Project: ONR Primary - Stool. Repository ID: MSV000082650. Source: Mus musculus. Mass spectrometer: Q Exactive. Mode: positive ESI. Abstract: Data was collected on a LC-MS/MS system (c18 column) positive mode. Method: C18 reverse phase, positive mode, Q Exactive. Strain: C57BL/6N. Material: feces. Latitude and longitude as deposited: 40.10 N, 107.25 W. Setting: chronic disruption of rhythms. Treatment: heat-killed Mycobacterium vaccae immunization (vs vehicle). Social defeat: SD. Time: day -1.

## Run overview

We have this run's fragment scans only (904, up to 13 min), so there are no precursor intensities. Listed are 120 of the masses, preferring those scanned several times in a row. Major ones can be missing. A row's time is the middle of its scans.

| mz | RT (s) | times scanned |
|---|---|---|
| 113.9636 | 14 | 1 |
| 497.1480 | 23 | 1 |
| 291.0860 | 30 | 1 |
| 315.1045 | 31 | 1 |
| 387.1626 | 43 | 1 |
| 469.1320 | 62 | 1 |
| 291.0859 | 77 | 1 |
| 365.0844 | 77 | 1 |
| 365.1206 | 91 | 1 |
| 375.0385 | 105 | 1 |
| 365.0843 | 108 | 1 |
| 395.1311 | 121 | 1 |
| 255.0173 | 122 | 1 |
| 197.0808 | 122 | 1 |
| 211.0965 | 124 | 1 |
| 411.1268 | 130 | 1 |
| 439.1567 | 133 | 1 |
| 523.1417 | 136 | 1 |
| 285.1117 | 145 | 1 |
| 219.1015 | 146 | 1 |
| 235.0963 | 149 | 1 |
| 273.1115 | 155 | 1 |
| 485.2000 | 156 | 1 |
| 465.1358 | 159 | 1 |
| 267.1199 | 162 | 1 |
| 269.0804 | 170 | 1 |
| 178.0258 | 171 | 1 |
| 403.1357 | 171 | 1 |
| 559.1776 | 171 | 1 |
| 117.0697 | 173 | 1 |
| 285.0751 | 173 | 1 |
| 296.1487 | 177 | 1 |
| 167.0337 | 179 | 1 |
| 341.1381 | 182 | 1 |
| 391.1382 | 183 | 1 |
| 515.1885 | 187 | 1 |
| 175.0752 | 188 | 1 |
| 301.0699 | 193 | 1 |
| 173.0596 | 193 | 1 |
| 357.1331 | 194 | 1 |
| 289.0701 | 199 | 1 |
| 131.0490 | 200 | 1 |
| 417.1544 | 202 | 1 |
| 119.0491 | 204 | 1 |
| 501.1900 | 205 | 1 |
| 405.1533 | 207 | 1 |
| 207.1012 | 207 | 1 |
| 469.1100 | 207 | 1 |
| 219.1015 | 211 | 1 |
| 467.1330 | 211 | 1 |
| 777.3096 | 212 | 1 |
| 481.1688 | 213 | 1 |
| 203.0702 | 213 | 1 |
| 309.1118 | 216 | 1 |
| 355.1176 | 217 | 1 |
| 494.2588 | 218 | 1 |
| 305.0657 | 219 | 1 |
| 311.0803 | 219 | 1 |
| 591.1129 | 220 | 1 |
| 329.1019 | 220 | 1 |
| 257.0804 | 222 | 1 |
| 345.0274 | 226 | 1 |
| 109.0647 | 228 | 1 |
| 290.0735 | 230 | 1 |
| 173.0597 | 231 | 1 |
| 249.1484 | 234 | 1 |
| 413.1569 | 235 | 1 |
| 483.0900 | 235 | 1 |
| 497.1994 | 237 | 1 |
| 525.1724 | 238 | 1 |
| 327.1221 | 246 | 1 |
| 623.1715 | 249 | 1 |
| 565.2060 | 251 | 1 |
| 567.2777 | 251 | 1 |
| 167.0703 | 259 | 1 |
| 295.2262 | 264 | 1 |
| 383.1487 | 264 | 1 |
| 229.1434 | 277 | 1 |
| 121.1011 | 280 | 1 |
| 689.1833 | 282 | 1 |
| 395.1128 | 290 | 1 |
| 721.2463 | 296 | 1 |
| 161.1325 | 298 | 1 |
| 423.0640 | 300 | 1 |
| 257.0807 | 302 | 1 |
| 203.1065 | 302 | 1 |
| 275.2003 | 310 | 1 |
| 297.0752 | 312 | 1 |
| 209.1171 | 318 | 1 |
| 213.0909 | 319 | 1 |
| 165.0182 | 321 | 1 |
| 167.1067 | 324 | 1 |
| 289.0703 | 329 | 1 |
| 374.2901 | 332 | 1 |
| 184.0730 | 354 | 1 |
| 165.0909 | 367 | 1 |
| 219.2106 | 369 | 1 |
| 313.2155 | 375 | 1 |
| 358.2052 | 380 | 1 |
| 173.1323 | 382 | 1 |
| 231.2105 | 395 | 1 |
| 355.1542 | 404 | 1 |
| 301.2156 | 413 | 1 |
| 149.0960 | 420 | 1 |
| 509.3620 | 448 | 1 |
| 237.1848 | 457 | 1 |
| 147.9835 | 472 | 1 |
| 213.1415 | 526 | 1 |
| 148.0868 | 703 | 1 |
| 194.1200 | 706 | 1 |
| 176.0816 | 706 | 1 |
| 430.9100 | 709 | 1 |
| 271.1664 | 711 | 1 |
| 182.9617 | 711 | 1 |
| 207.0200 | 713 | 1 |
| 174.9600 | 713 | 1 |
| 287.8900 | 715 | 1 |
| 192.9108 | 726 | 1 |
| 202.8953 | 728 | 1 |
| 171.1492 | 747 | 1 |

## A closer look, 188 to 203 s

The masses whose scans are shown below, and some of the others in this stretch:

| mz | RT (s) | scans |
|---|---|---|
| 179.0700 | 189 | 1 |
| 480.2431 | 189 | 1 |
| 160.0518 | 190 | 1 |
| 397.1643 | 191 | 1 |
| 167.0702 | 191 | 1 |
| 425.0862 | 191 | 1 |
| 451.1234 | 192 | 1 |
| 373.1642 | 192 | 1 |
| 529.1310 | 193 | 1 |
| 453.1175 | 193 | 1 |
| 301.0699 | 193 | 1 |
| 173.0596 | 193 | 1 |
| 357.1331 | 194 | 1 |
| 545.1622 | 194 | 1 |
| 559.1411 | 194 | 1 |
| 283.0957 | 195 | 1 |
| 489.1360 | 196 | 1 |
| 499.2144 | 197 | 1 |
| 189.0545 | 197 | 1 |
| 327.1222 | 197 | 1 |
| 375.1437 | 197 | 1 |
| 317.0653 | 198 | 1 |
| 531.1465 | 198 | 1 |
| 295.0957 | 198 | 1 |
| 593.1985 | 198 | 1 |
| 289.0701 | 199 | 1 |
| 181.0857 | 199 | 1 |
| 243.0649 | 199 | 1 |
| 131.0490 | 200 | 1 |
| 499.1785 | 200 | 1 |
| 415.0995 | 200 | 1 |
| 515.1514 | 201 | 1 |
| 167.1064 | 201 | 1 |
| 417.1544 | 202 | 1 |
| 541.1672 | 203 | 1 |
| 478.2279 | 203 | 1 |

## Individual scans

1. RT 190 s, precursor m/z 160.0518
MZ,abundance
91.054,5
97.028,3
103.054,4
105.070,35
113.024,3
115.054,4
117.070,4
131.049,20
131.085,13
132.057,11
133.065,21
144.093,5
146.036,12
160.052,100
Neutral losses: CO to 132.057. By mass alone: 115.054 C9H7+, 103.054 C8H7+, 91.054 C7H7+.

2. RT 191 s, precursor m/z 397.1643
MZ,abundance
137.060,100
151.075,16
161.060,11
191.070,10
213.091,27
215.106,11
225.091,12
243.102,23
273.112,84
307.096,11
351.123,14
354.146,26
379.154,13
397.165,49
The ion is C23H25O6+. Confidence 0.98.
Fragment ions:
  m/z 397.165 precursor
  m/z 379.154 C23H23O5+ (loss of H2O)
  m/z 354.146 C21H22O5+•
  m/z 351.123 C21H19O5+ (loss of C2H6O)
  m/z 307.096 C19H15O4+ (loss of C4H10O2)
  m/z 273.112 C16H17O4+ (loss of C7H8O2)
  m/z 243.102 C15H15O3+ (loss of C8H10O3)
  m/z 225.091 C15H13O2+ (loss of C8H12O4)
  m/z 215.106 C14H15O2+ (loss of C9H10O4)
  m/z 213.091 C14H13O2+ (loss of C9H12O4)
  m/z 191.070 C11H11O3+
  m/z 161.060 C10H9O2+
  m/z 151.075 C9H11O2+
  m/z 137.060 C8H9O2+

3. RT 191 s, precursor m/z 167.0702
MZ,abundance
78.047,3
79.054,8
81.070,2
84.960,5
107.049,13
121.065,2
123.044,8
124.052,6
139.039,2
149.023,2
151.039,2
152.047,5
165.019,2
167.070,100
The ion is C9H11O3+. May be an in-source fragment. Confidence 1.00.
Fragment ions:
  m/z 167.070 precursor
  m/z 152.047 C8H8O3+•
  m/z 151.039 C8H7O3+ (loss of CH4)
  m/z 139.039 C7H7O3+ (loss of C2H4)
  m/z 124.052 C7H8O2+•
  m/z 123.044 C7H7O2+ (loss of C2H4O)
  m/z 121.065 C8H9O+ (loss of CH2O2)
  m/z 107.049 C7H7O+ (loss of C2H4O2)
  m/z 81.070 C6H9+ (loss of C3H2O3)
  m/z 79.054 C6H7+ (loss of C3H4O3)
  m/z 78.047 C6H6+•

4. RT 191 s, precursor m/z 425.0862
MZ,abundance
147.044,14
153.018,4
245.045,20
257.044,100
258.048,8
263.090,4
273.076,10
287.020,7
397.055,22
Tentative composition C22H17O9+. Confidence 0.71.
Fragment ions:
  m/z 397.055 C20H13O9+ (loss of C2H4)
  m/z 273.076 C15H13O5+ (loss of C7H4O4)
  m/z 257.044 C14H9O5+ (loss of C8H8O4)
  m/z 245.045 C13H9O5+ (loss of C9H8O4)
  m/z 147.044 C9H7O2+

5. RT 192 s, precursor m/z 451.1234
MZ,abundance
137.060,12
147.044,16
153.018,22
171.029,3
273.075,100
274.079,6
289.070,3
C21H23O11+; most likely C21H22O11 as [M+H]+. No structure assigned. Confidence 0.99. Class: Flavonoids.
Fragment ions:
  m/z 273.075 C15H13O5+ (loss of C6H10O6)
  m/z 153.018 C7H5O4+
  m/z 147.044 C9H7O2+
  m/z 137.060 C8H9O2+

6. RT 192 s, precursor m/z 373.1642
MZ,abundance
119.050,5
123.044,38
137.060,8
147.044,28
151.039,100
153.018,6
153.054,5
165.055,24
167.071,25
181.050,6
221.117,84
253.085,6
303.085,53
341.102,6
The ion is C21H25O6+. Confidence 0.98.
Fragment ions:
  m/z 303.085 C16H15O6+ (loss of C5H10)
  m/z 221.117 C13H17O3+ (loss of C8H8O3)
  m/z 181.050 C9H9O4+ (loss of C12H16O2)
  m/z 167.071 C9H11O3+
  m/z 165.055 C9H9O3+
  m/z 153.054 C8H9O3+
  m/z 153.018 C7H5O4+
  m/z 151.039 C8H7O3+
  m/z 147.044 C9H7O2+
  m/z 137.060 C8H9O2+
  m/z 123.044 C7H7O2+
  m/z 119.050 C8H7O+

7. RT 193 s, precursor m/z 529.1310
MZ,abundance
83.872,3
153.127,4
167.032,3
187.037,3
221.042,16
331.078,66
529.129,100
The ion is C24H26NaO12+. Confidence 0.99.
Fragment ions:
  m/z 529.129 precursor
  m/z 331.078 C15H16NaO7+ (loss of C9H10O5)
  m/z 221.042 C9H10NaO5+
  m/z 167.032 C6H8NaO4+
  m/z 153.127 C10H17O+

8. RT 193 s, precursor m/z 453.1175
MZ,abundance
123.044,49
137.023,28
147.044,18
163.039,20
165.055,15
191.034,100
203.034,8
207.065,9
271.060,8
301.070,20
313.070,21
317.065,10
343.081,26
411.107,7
The ion is C24H21O9+. Confidence 1.00. Class: Flavonoids.
Fragment ions:
  m/z 411.107 C22H19O8+ (loss of C2H2O)
  m/z 343.081 C18H15O7+ (loss of C6H6O2)
  m/z 317.065 C16H13O7+ (loss of C8H8O2)
  m/z 313.070 C17H13O6+ (loss of C7H8O3)
  m/z 301.070 C16H13O6+ (loss of C8H8O3)
  m/z 271.060 C15H11O5+ (loss of C9H10O4)
  m/z 207.065 C11H11O4+
  m/z 203.034 C11H7O4+
  m/z 191.034 C10H7O4+
  m/z 165.055 C9H9O3+
  m/z 163.039 C9H7O3+
  m/z 147.044 C9H7O2+
  m/z 137.023 C7H5O3+
  m/z 123.044 C7H7O2+

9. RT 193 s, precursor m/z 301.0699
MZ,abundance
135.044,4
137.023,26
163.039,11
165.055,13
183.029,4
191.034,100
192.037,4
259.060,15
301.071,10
The ion is C16H13O6+. Confidence 1.00.
Fragment ions:
  m/z 301.071 precursor
  m/z 259.060 C14H11O5+ (loss of C2H2O)
  m/z 191.034 C10H7O4+ (loss of C6H6O2)
  m/z 183.029 C8H7O5+ (loss of C8H6O)
  m/z 165.055 C9H9O3+ (loss of C7H4O3)
  m/z 163.039 C9H7O3+ (loss of C7H6O3)
  m/z 137.023 C7H5O3+ (loss of C9H8O3)
  m/z 135.044 C8H7O2+ (loss of C8H6O4)

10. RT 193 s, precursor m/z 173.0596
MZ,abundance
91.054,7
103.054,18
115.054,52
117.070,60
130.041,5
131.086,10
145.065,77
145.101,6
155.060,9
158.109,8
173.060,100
The ion is C11H9O2+. Confidence 1.00.
Fragment ions:
  m/z 173.060 precursor
  m/z 145.065 C10H9O+ (loss of CO)
  m/z 117.070 C9H9+ (loss of C2O2)
  m/z 115.054 C9H7+ (loss of C2H2O2)
  m/z 103.054 C8H7+ (loss of C3H2O2)
  m/z 91.054 C7H7+ (loss of C4H2O2)

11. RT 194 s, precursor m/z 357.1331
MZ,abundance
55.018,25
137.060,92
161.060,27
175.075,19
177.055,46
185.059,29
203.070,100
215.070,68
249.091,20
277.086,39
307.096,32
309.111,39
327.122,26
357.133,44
The ion is C20H21O6+. Confidence 1.00.
Fragment ions:
  m/z 357.133 precursor
  m/z 327.122 C19H19O5+ (loss of CH2O)
  m/z 309.111 C19H17O4+ (loss of CH4O2)
  m/z 307.096 C19H15O4+
  m/z 277.086 C18H13O3+
  m/z 249.091 C17H13O2+ (loss of C3H8O4)
  m/z 215.070 C13H11O3+ (loss of C7H10O3)
  m/z 203.070 C12H11O3+ (loss of C8H10O3)
  m/z 185.059 C12H9O2+ (loss of C8H12O4)
  m/z 177.055 C10H9O3+ (loss of C10H12O3)
  m/z 175.075 C11H11O2+ (loss of C9H10O4)
  m/z 161.060 C10H9O2+ (loss of C10H12O4)
  m/z 137.060 C8H9O2+
  m/z 55.018 C3H3O+

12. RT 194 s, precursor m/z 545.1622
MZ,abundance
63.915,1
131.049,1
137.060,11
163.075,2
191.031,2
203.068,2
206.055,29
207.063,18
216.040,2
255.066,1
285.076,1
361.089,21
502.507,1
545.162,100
Tentative composition C25H30NaO12+. Confidence 0.85.
Fragment ions:
  m/z 545.162 precursor
  m/z 361.089 C16H18NaO8+ (loss of C9H12O4)
  m/z 285.076 C16H13O5+
  m/z 207.063 C9H12NaO4+
  m/z 206.055 C9H11NaO4+•
  m/z 203.068 C10H12NaO3+
  m/z 191.031 C8H8NaO4+
  m/z 163.075 C10H11O2+
  m/z 137.060 C8H9O2+

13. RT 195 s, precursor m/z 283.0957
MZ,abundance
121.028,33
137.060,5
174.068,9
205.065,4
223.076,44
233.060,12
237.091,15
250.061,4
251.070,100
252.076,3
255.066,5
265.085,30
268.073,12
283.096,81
The ion is C17H15O4+. Confidence 0.98.
Fragment ions:
  m/z 283.096 precursor
  m/z 268.073 C16H12O4+•
  m/z 265.085 C17H13O3+ (loss of H2O)
  m/z 251.070 C16H11O3+ (loss of CH4O)
  m/z 237.091 C16H13O2+ (loss of CH2O2)
  m/z 233.060 C16H9O2+
  m/z 223.076 C15H11O2+ (loss of C2H4O2)
  m/z 205.065 C15H9O+ (loss of C2H6O3)
  m/z 137.060 C8H9O2+ (loss of C9H6O2)
  m/z 121.028 C7H5O2+ (loss of C10H10O2)

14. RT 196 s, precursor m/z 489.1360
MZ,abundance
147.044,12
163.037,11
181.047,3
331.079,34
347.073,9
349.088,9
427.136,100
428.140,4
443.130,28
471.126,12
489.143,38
C22H26NaO11+; most likely C22H26O11 as [M+Na]+. No structure assigned. Confidence 0.99.
Fragment ions:
  m/z 471.126 C22H24NaO10+ (loss of H2O)
  m/z 443.130 C21H24NaO9+ (loss of CH2O2)
  m/z 427.136 C21H24NaO8+ (loss of CH2O3)
  m/z 347.073 C15H16NaO8+ (loss of C7H10O3)
  m/z 331.079 C15H16NaO7+ (loss of C7H10O4)
  m/z 163.037 C7H8NaO3+
  m/z 147.044 C9H7O2+

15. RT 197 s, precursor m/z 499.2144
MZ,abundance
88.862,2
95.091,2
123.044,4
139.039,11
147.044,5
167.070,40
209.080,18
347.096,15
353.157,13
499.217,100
Neutral losses: C6H10O4 to 353.157. Ranked ion formulas (unconfirmed): C22H36NaO11+, score 0.67. Top candidate: [M+Na]+ of C22H36O11. If C22H36NaO11+: fragment formulas: 353.157 C16H26NaO7+, 209.080 C11H13O4+, 167.070 C9H11O3+, 147.044 C9H7O2+, 139.039 C7H7O3+, 123.044 C7H7O2+.

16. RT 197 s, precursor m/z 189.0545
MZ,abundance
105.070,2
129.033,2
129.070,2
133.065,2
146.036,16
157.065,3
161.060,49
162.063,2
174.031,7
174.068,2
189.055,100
The ion is C11H9O3+. Confidence 1.00. Class: Naphthalenes.
Fragment ions:
  m/z 189.055 precursor
  m/z 174.031 C10H6O3+•
  m/z 161.060 C10H9O2+ (loss of CO)
  m/z 146.036 C9H6O2+•
  m/z 105.070 C8H9+ (loss of C3O3)

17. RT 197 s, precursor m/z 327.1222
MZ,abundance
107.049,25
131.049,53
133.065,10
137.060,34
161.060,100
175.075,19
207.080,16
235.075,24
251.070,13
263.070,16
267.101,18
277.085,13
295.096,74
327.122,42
The ion is C19H19O5+. Confidence 1.00.
Fragment ions:
  m/z 327.122 precursor
  m/z 295.096 C18H15O4+ (loss of CH4O)
  m/z 277.085 C18H13O3+
  m/z 267.101 C17H15O3+ (loss of C2H4O2)
  m/z 263.070 C17H11O3+
  m/z 251.070 C16H11O3+ (loss of C3H8O2)
  m/z 235.075 C16H11O2+ (loss of C3H8O3)
  m/z 207.080 C15H11O+ (loss of C4H8O4)
  m/z 175.075 C11H11O2+ (loss of C8H8O3)
  m/z 161.060 C10H9O2+ (loss of C9H10O3)
  m/z 137.060 C8H9O2+ (loss of C11H10O3)
  m/z 133.065 C9H9O+ (loss of C10H10O4)
  m/z 131.049 C9H7O+ (loss of C10H12O4)
  m/z 107.049 C7H7O+

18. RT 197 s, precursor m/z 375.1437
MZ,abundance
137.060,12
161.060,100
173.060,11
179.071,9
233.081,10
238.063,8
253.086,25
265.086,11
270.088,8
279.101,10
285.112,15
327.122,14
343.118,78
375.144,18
C20H23O7+; most likely C20H22O7 as [M+H]+. No structure assigned. Confidence 0.82.
Fragment ions:
  m/z 375.144 precursor
  m/z 343.118 C19H19O6+ (loss of CH4O)
  m/z 327.122 C19H19O5+ (loss of CH4O2)
  m/z 285.112 C17H17O4+ (loss of C3H6O3)
  m/z 279.101 C18H15O3+
  m/z 265.086 C17H13O3+
  m/z 253.086 C16H13O3+ (loss of C4H10O4)
  m/z 233.081 C13H13O4+ (loss of C7H10O3)
  m/z 179.071 C10H11O3+ (loss of C10H12O4)
  m/z 173.060 C11H9O2+
  m/z 161.060 C10H9O2+
  m/z 137.060 C8H9O2+

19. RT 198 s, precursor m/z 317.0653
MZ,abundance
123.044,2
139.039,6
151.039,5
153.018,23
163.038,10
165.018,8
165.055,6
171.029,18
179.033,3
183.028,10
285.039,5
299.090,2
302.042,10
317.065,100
The ion is C16H13O7+. Confidence 1.00.
Fragment ions:
  m/z 317.065 precursor
  m/z 302.042 C15H10O7+•
  m/z 285.039 C15H9O6+ (loss of CH4O)
  m/z 183.028 C8H7O5+ (loss of C8H6O2)
  m/z 179.033 C9H7O4+ (loss of C7H6O3)
  m/z 171.029 C7H7O5+ (loss of C9H6O2)
  m/z 165.055 C9H9O3+ (loss of C7H4O4)
  m/z 165.018 C8H5O4+ (loss of C8H8O3)
  m/z 163.038 C9H7O3+ (loss of C7H6O4)
  m/z 153.018 C7H5O4+ (loss of C9H8O3)
  m/z 151.039 C8H7O3+ (loss of C8H6O4)
  m/z 139.039 C7H7O3+ (loss of C9H6O4)
  m/z 123.044 C7H7O2+ (loss of C9H6O5)

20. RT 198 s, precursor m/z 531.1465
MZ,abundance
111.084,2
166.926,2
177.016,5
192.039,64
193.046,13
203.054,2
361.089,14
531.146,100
C24H28NaO12+; most likely C24H28O12 as [M+Na]+. No structure assigned. Confidence 0.97.
Fragment ions:
  m/z 531.146 precursor
  m/z 361.089 C16H18NaO8+ (loss of C8H10O4)
  m/z 193.046 C8H10NaO4+
  m/z 192.039 C8H9NaO4+•
  m/z 177.016 C7H6NaO4+
Structure candidates for C24H28O12 [M+Na]+, most likely first:
  COc1cc(C=CC(=O)OCC2OC(Oc3c(OC)cc(O)cc3OC)C(O)C(O)C2O)ccc1O (in silico) (0.16)
  not listed (0.84)

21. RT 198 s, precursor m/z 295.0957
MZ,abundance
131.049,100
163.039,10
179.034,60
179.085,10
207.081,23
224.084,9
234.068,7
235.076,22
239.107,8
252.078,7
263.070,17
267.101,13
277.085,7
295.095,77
The ion is C18H15O4+. Confidence 0.97.
Fragment ions:
  m/z 295.095 precursor
  m/z 277.085 C18H13O3+ (loss of H2O)
  m/z 267.101 C17H15O3+ (loss of CO)
  m/z 263.070 C17H11O3+ (loss of CH4O)
  m/z 239.107 C16H15O2+ (loss of C2O2)
  m/z 235.076 C16H11O2+ (loss of C2H4O2)
  m/z 207.081 C15H11O+ (loss of C3H4O3)
  m/z 179.085 C14H11+ (loss of C4H4O4)
  m/z 179.034 C9H7O4+ (loss of C9H8)
  m/z 163.039 C9H7O3+ (loss of C9H8O)
  m/z 131.049 C9H7O+ (loss of C9H8O3)

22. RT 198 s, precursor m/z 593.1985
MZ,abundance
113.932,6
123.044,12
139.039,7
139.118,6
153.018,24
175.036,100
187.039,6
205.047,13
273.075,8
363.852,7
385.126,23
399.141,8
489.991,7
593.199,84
C30H34NaO11+; most likely C30H34O11 as [M+Na]+. No structure assigned. Confidence 0.78.
Fragment ions:
  m/z 593.199 precursor
  m/z 399.141 C20H24NaO7+ (loss of C10H10O4)
  m/z 385.126 C19H22NaO7+
  m/z 273.075 C15H13O5+
  m/z 205.047 C9H10NaO4+
  m/z 187.039 C11H7O3+
  m/z 175.036 C8H8NaO3+
  m/z 153.018 C7H5O4+
  m/z 139.039 C7H7O3+
  m/z 123.044 C7H7O2+

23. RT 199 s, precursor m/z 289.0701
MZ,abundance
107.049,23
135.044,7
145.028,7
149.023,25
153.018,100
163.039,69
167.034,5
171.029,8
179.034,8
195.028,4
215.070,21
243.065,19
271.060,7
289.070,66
Likely Eriodictyol, O=C1CC(c2ccc(O)c(O)c2)Oc2cc(O)cc(O)c21 or a close isomer (C15H12O6, [M+H]+). Confidence 0.85. Class: Linear 1,3-diarylpropanoids.
Fragment ions:
  m/z 289.070 precursor
  m/z 271.060 C15H11O5+ (loss of H2O)
  m/z 243.065 C14H11O4+ (loss of CH2O2)
  m/z 215.070 C13H11O3+ (loss of C2H2O3)
  m/z 195.028 C9H7O5+ (loss of C6H6O)
  m/z 179.034 C9H7O4+ (loss of C6H6O2)
  m/z 171.029 C7H7O5+ (loss of C8H6O)
  m/z 167.034 C8H7O4+ (loss of C7H6O2)
  m/z 163.039 C9H7O3+ (loss of C6H6O3)
  m/z 153.018 C7H5O4+ (loss of C8H8O2)
  m/z 149.023 C8H5O3+ (loss of C7H8O3)
  m/z 145.028 C9H5O2+ (loss of C6H8O4)
  m/z 135.044 C8H7O2+ (loss of C7H6O4)
  m/z 107.049 C7H7O+ (loss of C8H6O5)
Structure candidates for C15H12O6 [M+H]+, most likely first:
  Eriodictyol, O=C1CC(c2ccc(O)c(O)c2)Oc2cc(O)cc(O)c21 (0.39)
  2',3,4,4',6'-pentahydroxychalcone, O=C(C=Cc1ccc(O)c(O)c1)c1c(O)cc(O)cc1O (0.22)
  not listed (0.39)

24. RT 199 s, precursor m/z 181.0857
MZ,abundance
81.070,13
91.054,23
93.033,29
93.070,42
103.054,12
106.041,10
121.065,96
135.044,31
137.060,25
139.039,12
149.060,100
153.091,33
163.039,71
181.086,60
The ion is C10H13O3+. Confidence 1.00.
Fragment ions:
  m/z 181.086 precursor
  m/z 153.091 C9H13O2+ (loss of CO)
  m/z 149.060 C9H9O2+ (loss of CH4O)
  m/z 139.039 C7H7O3+ (loss of C3H6)
  m/z 137.060 C8H9O2+ (loss of C2H4O)
  m/z 135.044 C8H7O2+ (loss of C2H6O)
  m/z 121.065 C8H9O+ (loss of C2H4O2)
  m/z 106.041 C7H6O+•
  m/z 103.054 C8H7+ (loss of C2H6O3)
  m/z 93.070 C7H9+ (loss of C3H4O3)
  m/z 93.033 C6H5O+ (loss of C4H8O2)
  m/z 91.054 C7H7+ (loss of C3H6O3)
  m/z 81.070 C6H9+ (loss of C4H4O3)

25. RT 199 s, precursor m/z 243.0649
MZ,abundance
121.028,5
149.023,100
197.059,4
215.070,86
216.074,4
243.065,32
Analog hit: Pelargonidin | Oc1ccc(-c2[o+]c3cc(O)cc(O)c3cc2O)cc1 | [M]+ | delta -27.9949 | -CO. Ion formula C14H11O4+. The formula is firmer than the structure.
Fragment ions:
  m/z 243.065 precursor
  m/z 215.070 C13H11O3+ (loss of CO)
  m/z 197.059 C13H9O2+ (loss of CH2O2)
  m/z 149.023 C8H5O3+ (loss of C6H6O)
  m/z 121.028 C7H5O2+ (loss of C7H6O2)

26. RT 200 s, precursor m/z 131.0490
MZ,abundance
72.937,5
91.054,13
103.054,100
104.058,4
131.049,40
The ion is C9H7O+. Confidence 1.00. Class: Cinnamic acids and derivatives.
Fragment ions:
  m/z 131.049 precursor
  m/z 103.054 C8H7+ (loss of CO)

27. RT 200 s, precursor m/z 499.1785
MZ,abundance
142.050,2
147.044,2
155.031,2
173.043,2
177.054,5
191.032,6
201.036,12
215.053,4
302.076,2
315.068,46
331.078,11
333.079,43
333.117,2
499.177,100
C21H32NaO12+; most likely C21H32O12 as [M+Na]+. No structure assigned. Confidence 0.98.
Fragment ions:
  m/z 499.177 precursor
  m/z 333.117 C14H21O9+ (loss of C7H11NaO3)
  m/z 333.079 C11H18NaO10+ (loss of C10H14O2)
  m/z 315.068 C11H16NaO9+ (loss of C10H16O3)
  m/z 215.053 C7H12NaO6+
  m/z 201.036 C6H10NaO6+
  m/z 191.032 C8H8NaO4+
  m/z 177.054 C10H9O3+
  m/z 155.031 C5H8NaO4+
  m/z 147.044 C9H7O2+

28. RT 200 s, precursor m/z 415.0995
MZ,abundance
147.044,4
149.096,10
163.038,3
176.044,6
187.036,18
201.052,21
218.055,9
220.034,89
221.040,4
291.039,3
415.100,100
C19H20NaO9+; most likely C19H20O9 as [M+Na]+. No structure assigned. Confidence 0.96.
Fragment ions:
  m/z 415.100 precursor
  m/z 220.034 C9H9NaO5+•
  m/z 218.055 C10H11NaO4+•
  m/z 201.052 C10H10NaO3+
  m/z 187.036 C9H8NaO3+
  m/z 149.096 C10H13O+
  m/z 147.044 C9H7O2+
Structure candidates for C19H20O9 [M+Na]+, most likely first:
  COc1cc(C(=O)C(CO)Oc2c(OC)cc(C(=O)O)cc2OC)ccc1O (in silico) (0.16)
  not listed (0.84)

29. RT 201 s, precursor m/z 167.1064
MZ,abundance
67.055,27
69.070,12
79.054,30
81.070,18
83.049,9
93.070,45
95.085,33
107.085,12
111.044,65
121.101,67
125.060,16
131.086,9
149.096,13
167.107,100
The ion is C10H15O2+. Confidence 1.00.
Fragment ions:
  m/z 167.107 precursor
  m/z 149.096 C10H13O+ (loss of H2O)
  m/z 131.086 C10H11+ (loss of 2 H2O)
  m/z 125.060 C7H9O2+ (loss of C3H6)
  m/z 121.101 C9H13+ (loss of CH2O2)
  m/z 111.044 C6H7O2+ (loss of C4H8)
  m/z 107.085 C8H11+ (loss of C2H4O2)
  m/z 95.085 C7H11+ (loss of C3H4O2)
  m/z 93.070 C7H9+ (loss of C3H6O2)
  m/z 83.049 C5H7O+ (loss of C5H8O)
  m/z 81.070 C6H9+ (loss of C4H6O2)
  m/z 79.054 C6H7+ (loss of C4H8O2)
  m/z 69.070 C5H9+ (loss of C5H6O2)
  m/z 67.055 C5H7+ (loss of C5H8O2)

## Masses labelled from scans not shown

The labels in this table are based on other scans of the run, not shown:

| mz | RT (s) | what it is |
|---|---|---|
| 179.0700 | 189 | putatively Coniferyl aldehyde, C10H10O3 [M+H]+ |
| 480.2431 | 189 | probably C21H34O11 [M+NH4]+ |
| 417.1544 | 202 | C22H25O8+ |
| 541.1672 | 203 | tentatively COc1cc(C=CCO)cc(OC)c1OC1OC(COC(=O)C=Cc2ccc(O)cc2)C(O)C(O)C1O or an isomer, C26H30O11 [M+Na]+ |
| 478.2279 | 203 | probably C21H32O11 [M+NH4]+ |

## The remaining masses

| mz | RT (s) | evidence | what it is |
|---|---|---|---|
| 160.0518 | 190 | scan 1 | unknown |
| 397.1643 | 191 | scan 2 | C23H25O6+ |
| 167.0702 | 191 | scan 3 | C9H11O3+ |
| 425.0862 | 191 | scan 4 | tentatively C22H17O9+ |
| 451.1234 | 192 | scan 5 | probably C21H22O11 [M+H]+ |
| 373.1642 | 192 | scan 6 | C21H25O6+ |
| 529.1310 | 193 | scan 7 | C24H26NaO12+ |
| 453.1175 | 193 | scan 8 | C24H21O9+ |
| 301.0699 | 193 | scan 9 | C16H13O6+ |
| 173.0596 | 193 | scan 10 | C11H9O2+ |
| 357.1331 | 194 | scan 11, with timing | probably [M+H-H2O]+ of the molecule that gives 375.1437 (C20H22O7) |
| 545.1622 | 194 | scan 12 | tentatively C25H30NaO12+ |
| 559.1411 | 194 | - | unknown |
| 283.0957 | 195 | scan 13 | C17H15O4+ |
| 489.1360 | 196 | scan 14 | probably C22H26O11 [M+Na]+ |
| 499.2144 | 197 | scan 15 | unknown |
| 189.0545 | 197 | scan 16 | C11H9O3+ |
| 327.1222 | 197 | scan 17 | C19H19O5+ |
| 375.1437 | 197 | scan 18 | probably C20H22O7 [M+H]+ |
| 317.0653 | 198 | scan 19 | C16H13O7+ |
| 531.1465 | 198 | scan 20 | probably C24H28O12 [M+Na]+ |
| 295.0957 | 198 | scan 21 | C18H15O4+ |
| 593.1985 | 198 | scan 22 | probably C30H34O11 [M+Na]+ |
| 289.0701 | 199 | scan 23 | likely Eriodictyol or an isomer, C15H12O6 [M+H]+ |
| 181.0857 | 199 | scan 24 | C10H13O3+ |
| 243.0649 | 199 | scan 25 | C14H11O4+ |
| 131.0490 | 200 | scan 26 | C9H7O+ |
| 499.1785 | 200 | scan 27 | probably C21H32O12 [M+Na]+ |
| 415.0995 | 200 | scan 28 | probably C19H20O9 [M+Na]+ |
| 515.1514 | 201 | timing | probably [M+K]+ of the molecule that gives 499.1785 (C21H32O12) |
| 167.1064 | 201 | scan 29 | C10H15O2+ |

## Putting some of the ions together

- At 197 s, 2 masses probably come from one molecule, C20H22O7: 375.1437 [M+H]+ and 357.1331 [M+H-H2O]+.
- At 200 s, 2 masses probably come from one molecule, C21H32O12: 499.1785 [M+Na]+ and 515.1514 [M+K]+.